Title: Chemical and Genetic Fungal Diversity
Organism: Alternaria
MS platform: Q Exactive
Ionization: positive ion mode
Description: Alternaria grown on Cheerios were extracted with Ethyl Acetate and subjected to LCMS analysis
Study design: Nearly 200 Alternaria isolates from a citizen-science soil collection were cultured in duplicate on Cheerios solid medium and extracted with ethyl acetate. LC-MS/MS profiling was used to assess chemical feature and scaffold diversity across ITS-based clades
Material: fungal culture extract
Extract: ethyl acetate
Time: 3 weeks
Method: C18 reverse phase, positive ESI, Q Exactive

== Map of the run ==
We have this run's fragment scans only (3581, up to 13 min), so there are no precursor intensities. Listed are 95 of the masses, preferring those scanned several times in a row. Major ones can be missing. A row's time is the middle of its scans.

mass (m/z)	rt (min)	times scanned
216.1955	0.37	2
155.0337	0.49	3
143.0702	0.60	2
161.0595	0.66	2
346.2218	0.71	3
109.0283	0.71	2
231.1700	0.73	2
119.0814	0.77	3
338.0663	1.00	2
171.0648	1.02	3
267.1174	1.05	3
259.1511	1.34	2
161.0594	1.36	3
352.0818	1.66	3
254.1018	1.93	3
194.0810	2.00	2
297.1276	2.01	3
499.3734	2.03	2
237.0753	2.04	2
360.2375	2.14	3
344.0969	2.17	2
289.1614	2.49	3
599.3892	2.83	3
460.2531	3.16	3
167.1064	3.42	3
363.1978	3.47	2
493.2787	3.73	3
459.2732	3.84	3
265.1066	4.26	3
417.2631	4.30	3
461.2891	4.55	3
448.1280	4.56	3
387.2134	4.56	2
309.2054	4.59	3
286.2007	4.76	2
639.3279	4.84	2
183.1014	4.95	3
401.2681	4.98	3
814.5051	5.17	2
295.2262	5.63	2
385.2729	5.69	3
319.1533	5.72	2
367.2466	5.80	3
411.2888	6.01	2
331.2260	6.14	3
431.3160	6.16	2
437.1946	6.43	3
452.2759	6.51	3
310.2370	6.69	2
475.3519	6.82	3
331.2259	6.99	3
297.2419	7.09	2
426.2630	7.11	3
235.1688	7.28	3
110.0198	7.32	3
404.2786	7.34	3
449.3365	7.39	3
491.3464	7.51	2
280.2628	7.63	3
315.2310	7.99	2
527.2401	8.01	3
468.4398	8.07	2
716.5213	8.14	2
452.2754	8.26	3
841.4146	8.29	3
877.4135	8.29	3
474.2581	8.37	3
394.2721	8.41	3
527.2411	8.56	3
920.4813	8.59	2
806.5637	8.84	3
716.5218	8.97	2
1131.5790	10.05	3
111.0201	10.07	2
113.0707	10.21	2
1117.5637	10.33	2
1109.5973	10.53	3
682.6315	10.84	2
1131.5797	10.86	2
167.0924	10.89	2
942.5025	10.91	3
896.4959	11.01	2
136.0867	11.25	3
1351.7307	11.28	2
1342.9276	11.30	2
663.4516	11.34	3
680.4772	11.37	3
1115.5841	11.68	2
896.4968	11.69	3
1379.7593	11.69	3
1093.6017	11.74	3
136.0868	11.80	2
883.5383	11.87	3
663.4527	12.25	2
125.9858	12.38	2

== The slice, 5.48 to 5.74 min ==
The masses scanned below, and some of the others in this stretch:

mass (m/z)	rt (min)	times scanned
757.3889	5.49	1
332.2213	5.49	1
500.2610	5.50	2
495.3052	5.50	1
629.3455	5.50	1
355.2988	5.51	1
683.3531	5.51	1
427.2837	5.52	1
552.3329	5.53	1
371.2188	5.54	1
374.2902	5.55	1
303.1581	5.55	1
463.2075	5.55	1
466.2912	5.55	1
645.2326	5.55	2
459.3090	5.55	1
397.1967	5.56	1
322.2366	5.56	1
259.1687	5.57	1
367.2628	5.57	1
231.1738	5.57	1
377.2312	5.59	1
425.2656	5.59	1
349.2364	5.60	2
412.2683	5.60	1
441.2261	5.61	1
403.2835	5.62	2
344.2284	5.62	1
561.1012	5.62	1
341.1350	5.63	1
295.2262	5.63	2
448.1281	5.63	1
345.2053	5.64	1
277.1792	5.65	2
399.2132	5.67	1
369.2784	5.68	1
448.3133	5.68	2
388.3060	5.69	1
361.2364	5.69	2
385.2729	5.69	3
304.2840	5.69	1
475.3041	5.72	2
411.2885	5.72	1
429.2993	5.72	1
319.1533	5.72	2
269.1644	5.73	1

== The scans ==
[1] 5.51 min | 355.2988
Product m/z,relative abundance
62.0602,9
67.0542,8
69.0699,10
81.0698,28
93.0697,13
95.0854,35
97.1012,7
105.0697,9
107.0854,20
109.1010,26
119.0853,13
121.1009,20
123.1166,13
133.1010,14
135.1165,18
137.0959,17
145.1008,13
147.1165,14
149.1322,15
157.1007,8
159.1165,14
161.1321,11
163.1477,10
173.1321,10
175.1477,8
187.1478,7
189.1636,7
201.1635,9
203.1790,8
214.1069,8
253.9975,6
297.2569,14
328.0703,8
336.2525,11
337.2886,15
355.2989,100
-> Ion formula C25H39O+; adduct and structure open.
Fragment ions:
  m/z 355.2989 C25H39O+ (precursor)
  m/z 337.2886 C25H37+ loss of H2O
  m/z 297.2569 C22H33+ loss of C3H6O
  m/z 203.1790 C15H23+
  m/z 201.1635 C15H21+
  m/z 189.1636 C14H21+
  m/z 187.1478 C14H19+
  m/z 175.1477 C13H19+
  m/z 173.1321 C13H17+
  m/z 163.1477 C12H19+
  m/z 161.1321 C12H17+
  m/z 159.1165 C12H15+
  m/z 157.1007 C12H13+
  m/z 149.1322 C11H17+
  m/z 147.1165 C11H15+
  m/z 145.1008 C11H13+
  m/z 137.0959 C9H13O+
  m/z 135.1165 C10H15+
  m/z 133.1010 C10H13+
  m/z 123.1166 C9H15+
  m/z 121.1009 C9H13+
  m/z 119.0853 C9H11+
  m/z 109.1010 C8H13+
  m/z 107.0854 C8H11+
  m/z 105.0697 C8H9+
  m/z 97.1012 C7H13+
  m/z 95.0854 C7H11+
  m/z 93.0697 C7H9+
  m/z 81.0698 C6H9+
  m/z 69.0699 C5H9+
  m/z 67.0542 C5H7+

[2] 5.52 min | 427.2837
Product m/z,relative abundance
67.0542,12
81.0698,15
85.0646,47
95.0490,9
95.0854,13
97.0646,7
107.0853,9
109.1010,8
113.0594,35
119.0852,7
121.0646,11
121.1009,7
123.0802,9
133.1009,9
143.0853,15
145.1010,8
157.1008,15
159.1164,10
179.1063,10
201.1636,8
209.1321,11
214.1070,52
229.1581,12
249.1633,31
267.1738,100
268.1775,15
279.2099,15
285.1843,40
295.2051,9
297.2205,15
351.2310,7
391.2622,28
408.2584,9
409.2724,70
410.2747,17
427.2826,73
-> Ion formula C27H39O4+; adduct and structure open. Likely class: Steroids and steroid derivatives.
Fragment ions:
  m/z 427.2826 C27H39O4+ (precursor)
  m/z 409.2724 C27H37O3+ loss of H2O
  m/z 391.2622 C27H35O2+ loss of 2 H2O
  m/z 351.2310 C24H31O2+ loss of C3H8O2
  m/z 297.2205 C21H29O+
  m/z 295.2051 C21H27O+
  m/z 285.1843 C19H25O2+
  m/z 279.2099 C21H27+
  m/z 267.1738 C19H23O+
  m/z 249.1633 C19H21+
  m/z 229.1581 C16H21O+
  m/z 209.1321 C16H17+
  m/z 201.1636 C15H21+
  m/z 179.1063 C11H15O2+
  m/z 159.1164 C12H15+
  m/z 157.1008 C12H13+
  m/z 145.1010 C11H13+
  m/z 143.0853 C11H11+
  m/z 133.1009 C10H13+
  m/z 123.0802 C8H11O+
  m/z 121.1009 C9H13+
  m/z 121.0646 C8H9O+
  m/z 119.0852 C9H11+
  m/z 113.0594 C6H9O2+
  m/z 109.1010 C8H13+
  m/z 107.0853 C8H11+
  m/z 97.0646 C6H9O+
  m/z 95.0854 C7H11+
  m/z 95.0490 C6H7O+
  m/z 85.0646 C5H9O+
  m/z 81.0698 C6H9+
  m/z 67.0542 C5H7+

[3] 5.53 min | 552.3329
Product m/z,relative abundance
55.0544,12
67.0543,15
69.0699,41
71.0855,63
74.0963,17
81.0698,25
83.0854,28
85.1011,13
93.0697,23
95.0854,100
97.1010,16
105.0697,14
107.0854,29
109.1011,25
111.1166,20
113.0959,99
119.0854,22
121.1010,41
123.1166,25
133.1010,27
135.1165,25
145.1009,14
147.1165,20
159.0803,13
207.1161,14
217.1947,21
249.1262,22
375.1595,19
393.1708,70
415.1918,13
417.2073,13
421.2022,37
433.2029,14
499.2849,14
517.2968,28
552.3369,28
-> Mass differences fit H2O + NH3 to 517.2968. Fragments with one fitting formula: 147.1165 C11H15+, 145.1009 C11H13+, 135.1165 C10H15+, 133.1010 C10H13+, 123.1166 C9H15+, 121.1010 C9H13+, 119.0854 C9H11+, 113.0959 C7H13O+, 111.1166 C8H15+, 109.1011 C8H13+, 107.0854 C8H11+, 105.0697 C8H9+, 97.1010 C7H13+, 95.0854 C7H11+, 93.0697 C7H9+, 85.1011 C6H13+, 83.0854 C6H11+, 81.0698 C6H9+, 74.0963 C4H12N+, 71.0855 C5H11+, 69.0699 C5H9+, 67.0543 C5H7+, 55.0544 C4H7+.

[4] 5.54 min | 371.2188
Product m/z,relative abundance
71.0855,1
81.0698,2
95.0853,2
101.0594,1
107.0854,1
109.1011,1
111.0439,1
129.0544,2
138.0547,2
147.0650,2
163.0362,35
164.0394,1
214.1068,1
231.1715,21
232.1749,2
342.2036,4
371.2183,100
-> Ion C21H32NaO4+, likely [M+Na]+ of C21H32O4; structure open.
Fragment ions:
  m/z 371.2183 C21H32NaO4+ (precursor)
  m/z 231.1715 C14H24NaO+
  m/z 163.0362 C7H8NaO3+
  m/z 147.0650 C6H11O4+
  m/z 129.0544 C6H9O3+
  m/z 95.0853 C7H11+
  m/z 81.0698 C6H9+

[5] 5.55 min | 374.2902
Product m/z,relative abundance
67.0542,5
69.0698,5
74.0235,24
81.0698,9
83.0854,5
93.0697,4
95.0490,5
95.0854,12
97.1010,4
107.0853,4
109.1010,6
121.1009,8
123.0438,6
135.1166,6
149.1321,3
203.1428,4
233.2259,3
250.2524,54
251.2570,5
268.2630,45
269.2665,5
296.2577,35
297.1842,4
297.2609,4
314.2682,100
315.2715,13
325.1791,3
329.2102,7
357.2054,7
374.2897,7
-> Ion C20H40NO5+, likely [M+H]+ of C20H39NO5; structure open. Likely class: Carboxylic acids and derivatives.
Ranked candidates for C20H39NO5 [M+H]+:
  CCCCCCCCCCCCCC(CC(O)C(N)C(=O)O)OC(C)=O (in silico), p=0.12
  something else, p=0.88
Fragment ions:
  m/z 374.2897 C20H40NO5+ (precursor)
  m/z 314.2682 C18H36NO3+ loss of C2H4O2
  m/z 296.2577 C18H34NO2+ loss of C2H6O3
  m/z 268.2630 C17H34NO+
  m/z 250.2524 C17H32N+
  m/z 135.1166 C10H15+
  m/z 123.0438 C7H7O2+
  m/z 121.1009 C9H13+
  m/z 109.1010 C8H13+
  m/z 107.0853 C8H11+
  m/z 97.1010 C7H13+
  m/z 95.0854 C7H11+
  m/z 95.0490 C6H7O+
  m/z 83.0854 C6H11+
  m/z 81.0698 C6H9+
  m/z 74.0235 C2H4NO2+
  m/z 69.0698 C5H9+
  m/z 67.0542 C5H7+

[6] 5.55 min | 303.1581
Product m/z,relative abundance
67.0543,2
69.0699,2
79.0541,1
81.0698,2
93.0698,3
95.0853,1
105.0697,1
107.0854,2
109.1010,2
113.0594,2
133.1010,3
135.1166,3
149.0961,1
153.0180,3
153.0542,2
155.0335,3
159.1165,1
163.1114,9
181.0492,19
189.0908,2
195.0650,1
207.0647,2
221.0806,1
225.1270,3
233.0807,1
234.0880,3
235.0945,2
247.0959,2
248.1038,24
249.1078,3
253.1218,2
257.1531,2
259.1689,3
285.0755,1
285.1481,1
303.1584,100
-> Ion formula C18H23O4+; adduct and structure open.
Fragment ions:
  m/z 303.1584 C18H23O4+ (precursor)
  m/z 285.1481 C18H21O3+ loss of H2O
  m/z 259.1689 C17H23O2+ loss of CO2
  m/z 257.1531 C17H21O2+ loss of CH2O2
  m/z 253.1218 C17H17O2+
  m/z 248.1038 C14H16O4+•
  m/z 247.0959 C14H15O4+ loss of C4H8
  m/z 234.0880 C13H14O4+•
  m/z 233.0807 C13H13O4+ loss of C5H10
  m/z 225.1270 C16H17O+ loss of C2H6O3
  m/z 221.0806 C12H13O4+ loss of C6H10
  m/z 207.0647 C11H11O4+ loss of C7H12
  m/z 195.0650 C10H11O4+
  m/z 189.0908 C12H13O2+
  m/z 181.0492 C9H9O4+
  m/z 163.1114 C11H15O+
  m/z 159.1165 C12H15+
  m/z 155.0335 C7H7O4+
  m/z 153.0542 C8H9O3+
  m/z 153.0180 C7H5O4+
  m/z 149.0961 C10H13O+
  m/z 135.1166 C10H15+
  m/z 133.1010 C10H13+
  m/z 113.0594 C6H9O2+
  m/z 109.1010 C8H13+
  m/z 107.0854 C8H11+
  m/z 105.0697 C8H9+
  m/z 95.0853 C7H11+
  m/z 93.0698 C7H9+
  m/z 81.0698 C6H9+
  m/z 79.0541 C6H7+
  m/z 69.0699 C5H9+
  m/z 67.0543 C5H7+

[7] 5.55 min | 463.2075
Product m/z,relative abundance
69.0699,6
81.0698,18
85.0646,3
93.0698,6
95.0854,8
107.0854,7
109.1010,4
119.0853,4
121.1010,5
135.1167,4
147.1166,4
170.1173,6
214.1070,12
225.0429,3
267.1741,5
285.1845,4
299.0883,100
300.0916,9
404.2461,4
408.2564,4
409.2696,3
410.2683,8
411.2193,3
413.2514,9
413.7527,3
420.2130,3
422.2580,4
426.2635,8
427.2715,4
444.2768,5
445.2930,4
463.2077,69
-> Tentative composition C26H32NaO6+.
Fragment ions:
  m/z 463.2077 C26H32NaO6+ (precursor)
  m/z 299.0883 C15H16NaO5+
  m/z 285.1845 C19H25O2+
  m/z 267.1741 C19H23O+
  m/z 147.1166 C11H15+
  m/z 121.1010 C9H13+
  m/z 109.1010 C8H13+
  m/z 107.0854 C8H11+
  m/z 95.0854 C7H11+
  m/z 93.0698 C7H9+
  m/z 81.0698 C6H9+
  m/z 69.0699 C5H9+

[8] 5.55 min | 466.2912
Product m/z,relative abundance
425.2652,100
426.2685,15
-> Tentative composition C27H41NNaO4+. This ion alone may not settle the call.
Fragment ions:
  m/z 425.2652 C25H38NaO4+ loss of C2H3N

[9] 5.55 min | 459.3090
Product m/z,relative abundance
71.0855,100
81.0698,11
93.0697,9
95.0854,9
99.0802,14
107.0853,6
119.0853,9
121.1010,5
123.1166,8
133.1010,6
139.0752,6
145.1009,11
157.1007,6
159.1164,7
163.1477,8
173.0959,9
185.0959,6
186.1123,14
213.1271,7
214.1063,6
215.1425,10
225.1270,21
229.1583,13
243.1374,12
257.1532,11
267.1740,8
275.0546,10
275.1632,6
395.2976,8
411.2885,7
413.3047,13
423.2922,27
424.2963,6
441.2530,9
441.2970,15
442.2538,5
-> Ion formula C28H43O5+; adduct and structure open.
Fragment ions:
  m/z 413.3047 C27H41O3+ loss of CH2O2
  m/z 411.2885 C27H39O3+ loss of CH4O2
  m/z 275.1632 C17H23O3+
  m/z 267.1740 C19H23O+
  m/z 257.1532 C17H21O2+
  m/z 243.1374 C16H19O2+
  m/z 229.1583 C16H21O+
  m/z 225.1270 C16H17O+
  m/z 215.1425 C15H19O+
  m/z 213.1271 C15H17O+
  m/z 185.0959 C13H13O+
  m/z 173.0959 C12H13O+
  m/z 163.1477 C12H19+
  m/z 159.1164 C12H15+
  m/z 157.1007 C12H13+
  m/z 145.1009 C11H13+
  m/z 139.0752 C8H11O2+
  m/z 133.1010 C10H13+
  m/z 123.1166 C9H15+
  m/z 121.1010 C9H13+
  m/z 119.0853 C9H11+
  m/z 107.0853 C8H11+
  m/z 99.0802 C6H11O+
  m/z 95.0854 C7H11+
  m/z 93.0697 C7H9+
  m/z 81.0698 C6H9+
  m/z 71.0855 C5H11+

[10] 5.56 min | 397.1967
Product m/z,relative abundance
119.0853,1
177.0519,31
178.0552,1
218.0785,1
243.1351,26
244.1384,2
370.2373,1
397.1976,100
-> Ion C22H30NaO5+, likely [M+Na]+ of C22H30O5; structure open.
Fragment ions:
  m/z 397.1976 C22H30NaO5+ (precursor)
  m/z 243.1351 C14H20NaO2+
  m/z 177.0519 C8H10NaO3+

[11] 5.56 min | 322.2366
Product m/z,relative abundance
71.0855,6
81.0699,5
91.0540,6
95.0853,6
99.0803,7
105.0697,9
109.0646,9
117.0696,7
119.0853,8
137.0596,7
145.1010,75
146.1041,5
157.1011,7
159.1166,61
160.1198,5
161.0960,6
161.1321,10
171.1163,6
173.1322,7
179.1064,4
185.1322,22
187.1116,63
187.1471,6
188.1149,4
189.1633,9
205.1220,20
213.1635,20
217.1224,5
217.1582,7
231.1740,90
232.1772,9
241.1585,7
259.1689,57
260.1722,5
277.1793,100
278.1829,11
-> Tentative composition C19H32NO3+.
Fragment ions:
  m/z 277.1793 C17H25O3+ loss of C2H7N
  m/z 259.1689 C17H23O2+
  m/z 241.1585 C17H21O+
  m/z 231.1740 C16H23O+ loss of C3H9NO2
  m/z 217.1582 C15H21O+
  m/z 213.1635 C16H21+
  m/z 205.1220 C13H17O2+
  m/z 189.1633 C14H21+
  m/z 187.1471 C14H19+
  m/z 179.1064 C11H15O2+
  m/z 173.1322 C13H17+
  m/z 171.1163 C13H15+
  m/z 161.1321 C12H17+
  m/z 161.0960 C11H13O+
  m/z 159.1166 C12H15+
  m/z 157.1011 C12H13+
  m/z 145.1010 C11H13+
  m/z 137.0596 C8H9O2+
  m/z 119.0853 C9H11+
  m/z 117.0696 C9H9+
  m/z 109.0646 C7H9O+
  m/z 105.0697 C8H9+
  m/z 99.0803 C6H11O+
  m/z 95.0853 C7H11+
  m/z 91.0540 C7H7+
  m/z 81.0699 C6H9+
  m/z 71.0855 C5H11+

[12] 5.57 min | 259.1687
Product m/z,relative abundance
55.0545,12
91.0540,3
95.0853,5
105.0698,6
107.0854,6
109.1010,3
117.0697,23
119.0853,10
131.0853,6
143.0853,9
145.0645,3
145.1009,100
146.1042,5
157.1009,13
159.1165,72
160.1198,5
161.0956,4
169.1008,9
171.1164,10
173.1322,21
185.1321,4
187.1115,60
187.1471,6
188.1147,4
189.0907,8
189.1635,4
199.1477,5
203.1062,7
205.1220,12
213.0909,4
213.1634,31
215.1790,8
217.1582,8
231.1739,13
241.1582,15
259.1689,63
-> Ion formula C17H23O2+; adduct and structure open.
Fragment ions:
  m/z 259.1689 C17H23O2+ (precursor)
  m/z 241.1582 C17H21O+ loss of H2O
  m/z 231.1739 C16H23O+ loss of CO
  m/z 217.1582 C15H21O+ loss of C2H2O
  m/z 215.1790 C16H23+ loss of CO2
  m/z 213.1634 C16H21+ loss of CH2O2
  m/z 205.1220 C13H17O2+ loss of C4H6
  m/z 203.1062 C13H15O2+ loss of C4H8
  m/z 199.1477 C15H19+ loss of C2H4O2
  m/z 189.1635 C14H21+ loss of C3H2O2
  m/z 189.0907 C12H13O2+ loss of C5H10
  m/z 187.1471 C14H19+ loss of C3H4O2
  m/z 187.1115 C13H15O+ loss of C4H8O
  m/z 173.1322 C13H17+ loss of C4H6O2
  m/z 171.1164 C13H15+ loss of C4H8O2
  m/z 169.1008 C13H13+ loss of C4H10O2
  m/z 161.0956 C11H13O+ loss of C6H10O
  m/z 159.1165 C12H15+
  m/z 157.1009 C12H13+
  m/z 145.1009 C11H13+
  m/z 143.0853 C11H11+
  m/z 131.0853 C10H11+
  m/z 119.0853 C9H11+
  m/z 117.0697 C9H9+
  m/z 107.0854 C8H11+
  m/z 105.0698 C8H9+
  m/z 95.0853 C7H11+
  m/z 55.0545 C4H7+

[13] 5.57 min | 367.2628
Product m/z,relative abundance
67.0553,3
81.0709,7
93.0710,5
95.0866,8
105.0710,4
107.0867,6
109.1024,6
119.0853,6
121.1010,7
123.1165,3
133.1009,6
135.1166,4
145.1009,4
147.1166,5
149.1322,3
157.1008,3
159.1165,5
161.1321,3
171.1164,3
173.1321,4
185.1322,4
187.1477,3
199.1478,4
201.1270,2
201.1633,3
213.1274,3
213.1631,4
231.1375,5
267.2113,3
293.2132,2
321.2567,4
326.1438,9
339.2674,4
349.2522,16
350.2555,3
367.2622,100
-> Ion formula C25H35O2+; adduct and structure open.
Fragment ions:
  m/z 367.2622 C25H35O2+ (precursor)
  m/z 349.2522 C25H33O+ loss of H2O
  m/z 339.2674 C24H35O+ loss of CO
  m/z 321.2567 C24H33+ loss of CH2O2
  m/z 231.1375 C15H19O2+
  m/z 213.1631 C16H21+
  m/z 213.1274 C15H17O+
  m/z 201.1633 C15H21+
  m/z 201.1270 C14H17O+
  m/z 199.1478 C15H19+
  m/z 187.1477 C14H19+
  m/z 185.1322 C14H17+
  m/z 173.1321 C13H17+
  m/z 171.1164 C13H15+
  m/z 161.1321 C12H17+
  m/z 159.1165 C12H15+
  m/z 157.1008 C12H13+
  m/z 149.1322 C11H17+
  m/z 147.1166 C11H15+
  m/z 145.1009 C11H13+
  m/z 135.1166 C10H15+
  m/z 133.1009 C10H13+
  m/z 123.1165 C9H15+
  m/z 121.1010 C9H13+
  m/z 119.0853 C9H11+

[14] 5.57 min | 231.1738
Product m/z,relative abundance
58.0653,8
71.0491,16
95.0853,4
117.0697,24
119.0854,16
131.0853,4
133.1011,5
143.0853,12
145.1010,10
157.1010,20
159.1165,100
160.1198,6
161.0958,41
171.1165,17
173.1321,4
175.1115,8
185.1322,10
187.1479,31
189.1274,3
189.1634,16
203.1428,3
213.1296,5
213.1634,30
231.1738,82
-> Ion formula C16H23O+; adduct and structure open.
Fragment ions:
  m/z 231.1738 C16H23O+ (precursor)
  m/z 213.1634 C16H21+ loss of H2O
  m/z 189.1634 C14H21+ loss of C2H2O
  m/z 187.1479 C14H19+ loss of C2H4O
  m/z 185.1322 C14H17+ loss of C2H6O
  m/z 175.1115 C12H15O+ loss of C4H8
  m/z 171.1165 C13H15+ loss of C3H8O
  m/z 161.0958 C11H13O+ loss of C5H10
  m/z 159.1165 C12H15+ loss of C4H8O
  m/z 157.1010 C12H13+ loss of C4H10O
  m/z 145.1010 C11H13+ loss of C5H10O
  m/z 143.0853 C11H11+ loss of C5H12O
  m/z 133.1011 C10H13+ loss of C6H10O
  m/z 131.0853 C10H11+
  m/z 119.0854 C9H11+
  m/z 117.0697 C9H9+
  m/z 71.0491 C4H7O+

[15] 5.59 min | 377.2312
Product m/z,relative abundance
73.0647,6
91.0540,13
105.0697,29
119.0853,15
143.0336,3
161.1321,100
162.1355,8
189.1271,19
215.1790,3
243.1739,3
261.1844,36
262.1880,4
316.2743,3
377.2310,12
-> Ion formula C22H33O5+; adduct and structure open. Likely class: Prenol lipids.
Fragment ions:
  m/z 377.2310 C22H33O5+ (precursor)
  m/z 261.1844 C17H25O2+
  m/z 189.1271 C13H17O+
  m/z 161.1321 C12H17+
  m/z 119.0853 C9H11+
  m/z 105.0697 C8H9+
  m/z 91.0540 C7H7+
  m/z 73.0647 C4H9O+

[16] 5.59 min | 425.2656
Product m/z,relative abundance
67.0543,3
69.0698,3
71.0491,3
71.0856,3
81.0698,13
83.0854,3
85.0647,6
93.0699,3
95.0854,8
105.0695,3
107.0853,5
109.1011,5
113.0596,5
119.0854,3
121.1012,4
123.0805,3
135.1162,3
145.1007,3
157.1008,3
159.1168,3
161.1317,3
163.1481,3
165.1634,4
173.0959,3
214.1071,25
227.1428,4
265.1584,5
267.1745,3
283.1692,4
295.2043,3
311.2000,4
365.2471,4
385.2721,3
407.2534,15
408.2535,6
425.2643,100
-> Ion C25H38NaO4+, likely [M+Na]+ of C25H38O4; structure open. A better scan would help confirm this.
Ranked candidates for C25H38O4 [M+Na]+:
  Oxprenoate, CCCC1CC2=CC(=O)CCC2(C)C2CCC3(C)C(CCC3(O)CCC(=O)O)C12, p=0.18
  CC(C)=CC1CC(C)C2(CCC3(C)CC4C5C(=CCC32)COC5(O)CC4(C)O)O1, p=0.10
  Drophiobolin A, CC1=CC(=O)C2C(C=O)=CCC3C(C)(CCC3(O)C(C)CCCC(C)(C)O)CC12, p=0.07
  CC(C)=CC1CC(C)C2(CCC3(C)CC4C5C(=CCC32)C(O)OC5CC4(C)O)O1, p=0.06
  something else, p=0.59
Fragment ions:
  m/z 425.2643 C25H38NaO4+ (precursor)
  m/z 407.2534 C25H36NaO3+ loss of H2O
  m/z 365.2471 C25H33O2+
  m/z 311.2000 C21H27O2+
  m/z 295.2043 C21H27O+
  m/z 283.1692 C19H23O2+
  m/z 267.1745 C19H23O+
  m/z 227.1428 C16H19O+
  m/z 173.0959 C12H13O+
  m/z 165.1634 C12H21+
  m/z 163.1481 C12H19+
  m/z 161.1317 C12H17+
  m/z 159.1168 C12H15+
  m/z 157.1008 C12H13+
  m/z 145.1007 C11H13+
  m/z 135.1162 C10H15+
  m/z 123.0805 C8H11O+
  m/z 121.1012 C9H13+
  m/z 119.0854 C9H11+
  m/z 113.0596 C6H9O2+
  m/z 109.1011 C8H13+
  m/z 107.0853 C8H11+
  m/z 105.0695 C8H9+
  m/z 95.0854 C7H11+
  m/z 93.0699 C7H9+
  m/z 85.0647 C5H9O+
  m/z 83.0854 C6H11+
  m/z 81.0698 C6H9+
  m/z 71.0856 C5H11+
  m/z 71.0491 C4H7O+
  m/z 69.0698 C5H9+
  m/z 67.0543 C5H7+

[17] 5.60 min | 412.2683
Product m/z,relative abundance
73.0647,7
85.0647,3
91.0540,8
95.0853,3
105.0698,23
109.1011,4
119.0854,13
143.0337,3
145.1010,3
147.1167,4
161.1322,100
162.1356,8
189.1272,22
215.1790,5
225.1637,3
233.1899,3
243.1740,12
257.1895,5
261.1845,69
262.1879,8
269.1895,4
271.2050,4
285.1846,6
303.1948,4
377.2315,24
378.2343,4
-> Tentative composition C22H38NO6+. A better scan would help confirm this.
Fragment ions:
  m/z 377.2315 C22H33O5+ loss of H2O + NH3
  m/z 285.1846 C19H25O2+
  m/z 269.1895 C19H25O+
  m/z 261.1845 C17H25O2+
  m/z 215.1790 C16H23+
  m/z 189.1272 C13H17O+
  m/z 161.1322 C12H17+
  m/z 119.0854 C9H11+
  m/z 105.0698 C8H9+
  m/z 91.0540 C7H7+
  m/z 73.0647 C4H9O+

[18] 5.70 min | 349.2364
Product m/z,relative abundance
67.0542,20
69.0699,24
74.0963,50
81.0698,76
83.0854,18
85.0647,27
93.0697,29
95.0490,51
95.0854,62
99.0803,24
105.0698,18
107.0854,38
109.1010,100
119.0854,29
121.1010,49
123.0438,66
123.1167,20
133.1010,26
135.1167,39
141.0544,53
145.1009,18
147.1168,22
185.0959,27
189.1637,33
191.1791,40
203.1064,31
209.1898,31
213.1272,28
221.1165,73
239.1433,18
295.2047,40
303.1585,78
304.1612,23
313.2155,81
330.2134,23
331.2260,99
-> Comes out with scan 4, and the two masses fit one molecule, C21H32O4, as [M+Na]+ there and [M+H]+ here. Without that clue: Mass differences fit H2O to 331.2260, 2 H2O to 313.2155, 3 H2O to 295.2047. Fragments with one fitting formula: 147.1168 C11H15+, 145.1009 C11H13+, 141.0544 C7H9O3+, 135.1167 C10H15+, 133.1010 C10H13+, 123.1167 C9H15+, 123.0438 C7H7O2+, 121.1010 C9H13+, 119.0854 C9H11+, 109.1010 C8H13+, 107.0854 C8H11+, 105.0698 C8H9+, 99.0803 C6H11O+, 95.0854 C7H11+, 95.0490 C6H7O+, 93.0697 C7H9+, 85.0647 C5H9O+, 83.0854 C6H11+, 81.0698 C6H9+, 74.0963 C4H12N+, 69.0699 C5H9+, 67.0542 C5H7+.

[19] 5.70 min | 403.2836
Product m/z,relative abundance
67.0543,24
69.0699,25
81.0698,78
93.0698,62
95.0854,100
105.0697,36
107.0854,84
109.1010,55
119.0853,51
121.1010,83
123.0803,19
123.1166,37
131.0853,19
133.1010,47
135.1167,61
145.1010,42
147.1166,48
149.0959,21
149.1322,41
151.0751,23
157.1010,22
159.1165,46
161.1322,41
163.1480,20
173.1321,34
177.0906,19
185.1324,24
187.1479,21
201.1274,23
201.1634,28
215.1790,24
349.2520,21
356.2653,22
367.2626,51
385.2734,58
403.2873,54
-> Elutes with scan 16, and together they fit one molecule, C25H38O4, as [M+Na]+ there and [M+H]+ here. [M+H]+ of C25H38O4. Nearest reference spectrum terpestacin, CC1=CCC2(C)C(=O)C(=O)C(=C(C)CO)C2CCC(C)C(O)CCC(C)=CCC1; the fit is partial, so an isomer is as likely.
Fragment ions:
  m/z 403.2873 C25H39O4+ (precursor)
  m/z 385.2734 C25H37O3+ loss of H2O
  m/z 367.2626 C25H35O2+ loss of 2 H2O
  m/z 201.1274 C14H17O+
  m/z 185.1324 C14H17+
  m/z 177.0906 C11H13O2+
  m/z 173.1321 C13H17+
  m/z 161.1322 C12H17+
  m/z 159.1165 C12H15+
  m/z 157.1010 C12H13+
  m/z 151.0751 C9H11O2+
  m/z 149.1322 C11H17+
  m/z 149.0959 C10H13O+
  m/z 147.1166 C11H15+
  m/z 145.1010 C11H13+
  m/z 135.1167 C10H15+
  m/z 133.1010 C10H13+
  m/z 131.0853 C10H11+
  m/z 123.1166 C9H15+
  m/z 123.0803 C8H11O+
  m/z 121.1010 C9H13+
  m/z 119.0853 C9H11+
  m/z 109.1010 C8H13+
  m/z 107.0854 C8H11+
  m/z 105.0697 C8H9+
  m/z 95.0854 C7H11+
  m/z 93.0698 C7H9+
  m/z 81.0698 C6H9+

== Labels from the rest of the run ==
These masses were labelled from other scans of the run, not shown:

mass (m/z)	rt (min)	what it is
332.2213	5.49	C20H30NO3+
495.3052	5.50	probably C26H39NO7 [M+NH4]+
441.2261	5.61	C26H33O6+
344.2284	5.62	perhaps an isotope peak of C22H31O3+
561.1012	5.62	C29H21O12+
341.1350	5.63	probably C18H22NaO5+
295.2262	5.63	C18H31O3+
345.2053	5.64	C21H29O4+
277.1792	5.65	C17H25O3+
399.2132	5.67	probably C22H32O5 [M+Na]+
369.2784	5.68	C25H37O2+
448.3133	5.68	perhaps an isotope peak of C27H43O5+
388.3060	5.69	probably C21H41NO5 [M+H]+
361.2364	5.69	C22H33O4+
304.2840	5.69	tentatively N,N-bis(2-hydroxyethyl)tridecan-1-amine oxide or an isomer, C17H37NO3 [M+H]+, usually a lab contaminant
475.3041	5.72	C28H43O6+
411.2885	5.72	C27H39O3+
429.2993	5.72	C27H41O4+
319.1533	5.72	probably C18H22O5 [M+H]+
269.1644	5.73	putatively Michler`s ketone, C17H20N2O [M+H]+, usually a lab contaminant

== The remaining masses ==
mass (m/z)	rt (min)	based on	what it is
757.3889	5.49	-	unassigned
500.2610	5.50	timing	probably [M+Na]+ of the molecule that gives 495.3052 (C26H39NO7)
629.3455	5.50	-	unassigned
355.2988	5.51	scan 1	C25H39O+
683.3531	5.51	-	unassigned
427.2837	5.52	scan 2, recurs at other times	C27H39O4+ (perhaps background, or a peak's tail)
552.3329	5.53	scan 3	unassigned
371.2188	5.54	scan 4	probably C21H32O4 [M+Na]+
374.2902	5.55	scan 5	probably C20H39NO5 [M+H]+
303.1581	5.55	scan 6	C18H23O4+
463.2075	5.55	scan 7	tentatively C26H32NaO6+
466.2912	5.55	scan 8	tentatively C27H41NNaO4+
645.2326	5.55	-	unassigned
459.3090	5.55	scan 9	C28H43O5+
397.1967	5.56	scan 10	probably C22H30O5 [M+Na]+
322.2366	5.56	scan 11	tentatively C19H32NO3+
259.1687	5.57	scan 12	C17H23O2+
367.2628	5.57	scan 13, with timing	probably [M+H-2H2O]+ of the molecule that gives 403.2835 (tentatively terpestacin or an isomer)
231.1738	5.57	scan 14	C16H23O+
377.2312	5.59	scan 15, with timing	probably [M+H]+ of the molecule that gives 399.2132 (C22H32O5)
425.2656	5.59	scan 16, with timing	probably [M+Na]+ of the molecule that gives 403.2835 (tentatively terpestacin or an isomer)
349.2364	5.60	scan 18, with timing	probably [M+H]+ of the molecule that gives 371.2188 (C21H32O4)
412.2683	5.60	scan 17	tentatively C22H38NO6+
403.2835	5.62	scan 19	tentatively terpestacin or an isomer, C25H38O4 [M+H]+
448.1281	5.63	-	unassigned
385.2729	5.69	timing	probably [M+H-H2O]+ of the molecule that gives 403.2835 (tentatively terpestacin or an isomer)

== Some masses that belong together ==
- At 5.50 min, 2 masses probably come from one molecule, C26H39NO7: 495.3052 [M+NH4]+ and 500.2610 [M+Na]+.
- At 5.54 min, 2 masses probably come from one molecule, C21H32O4: 371.2188 [M+Na]+ and 349.2364 [M+H]+.
- At 5.62 min, 4 masses probably come from one molecule, tentatively terpestacin or an isomer (C25H38O4): 403.2835 [M+H]+, 425.2656 [M+Na]+, 385.2729 [M+H-H2O]+ and 367.2628 [M+H-2H2O]+.
- At 5.67 min, 2 masses probably come from one molecule, C22H32O5: 399.2132 [M+Na]+ and 377.2312 [M+H]+.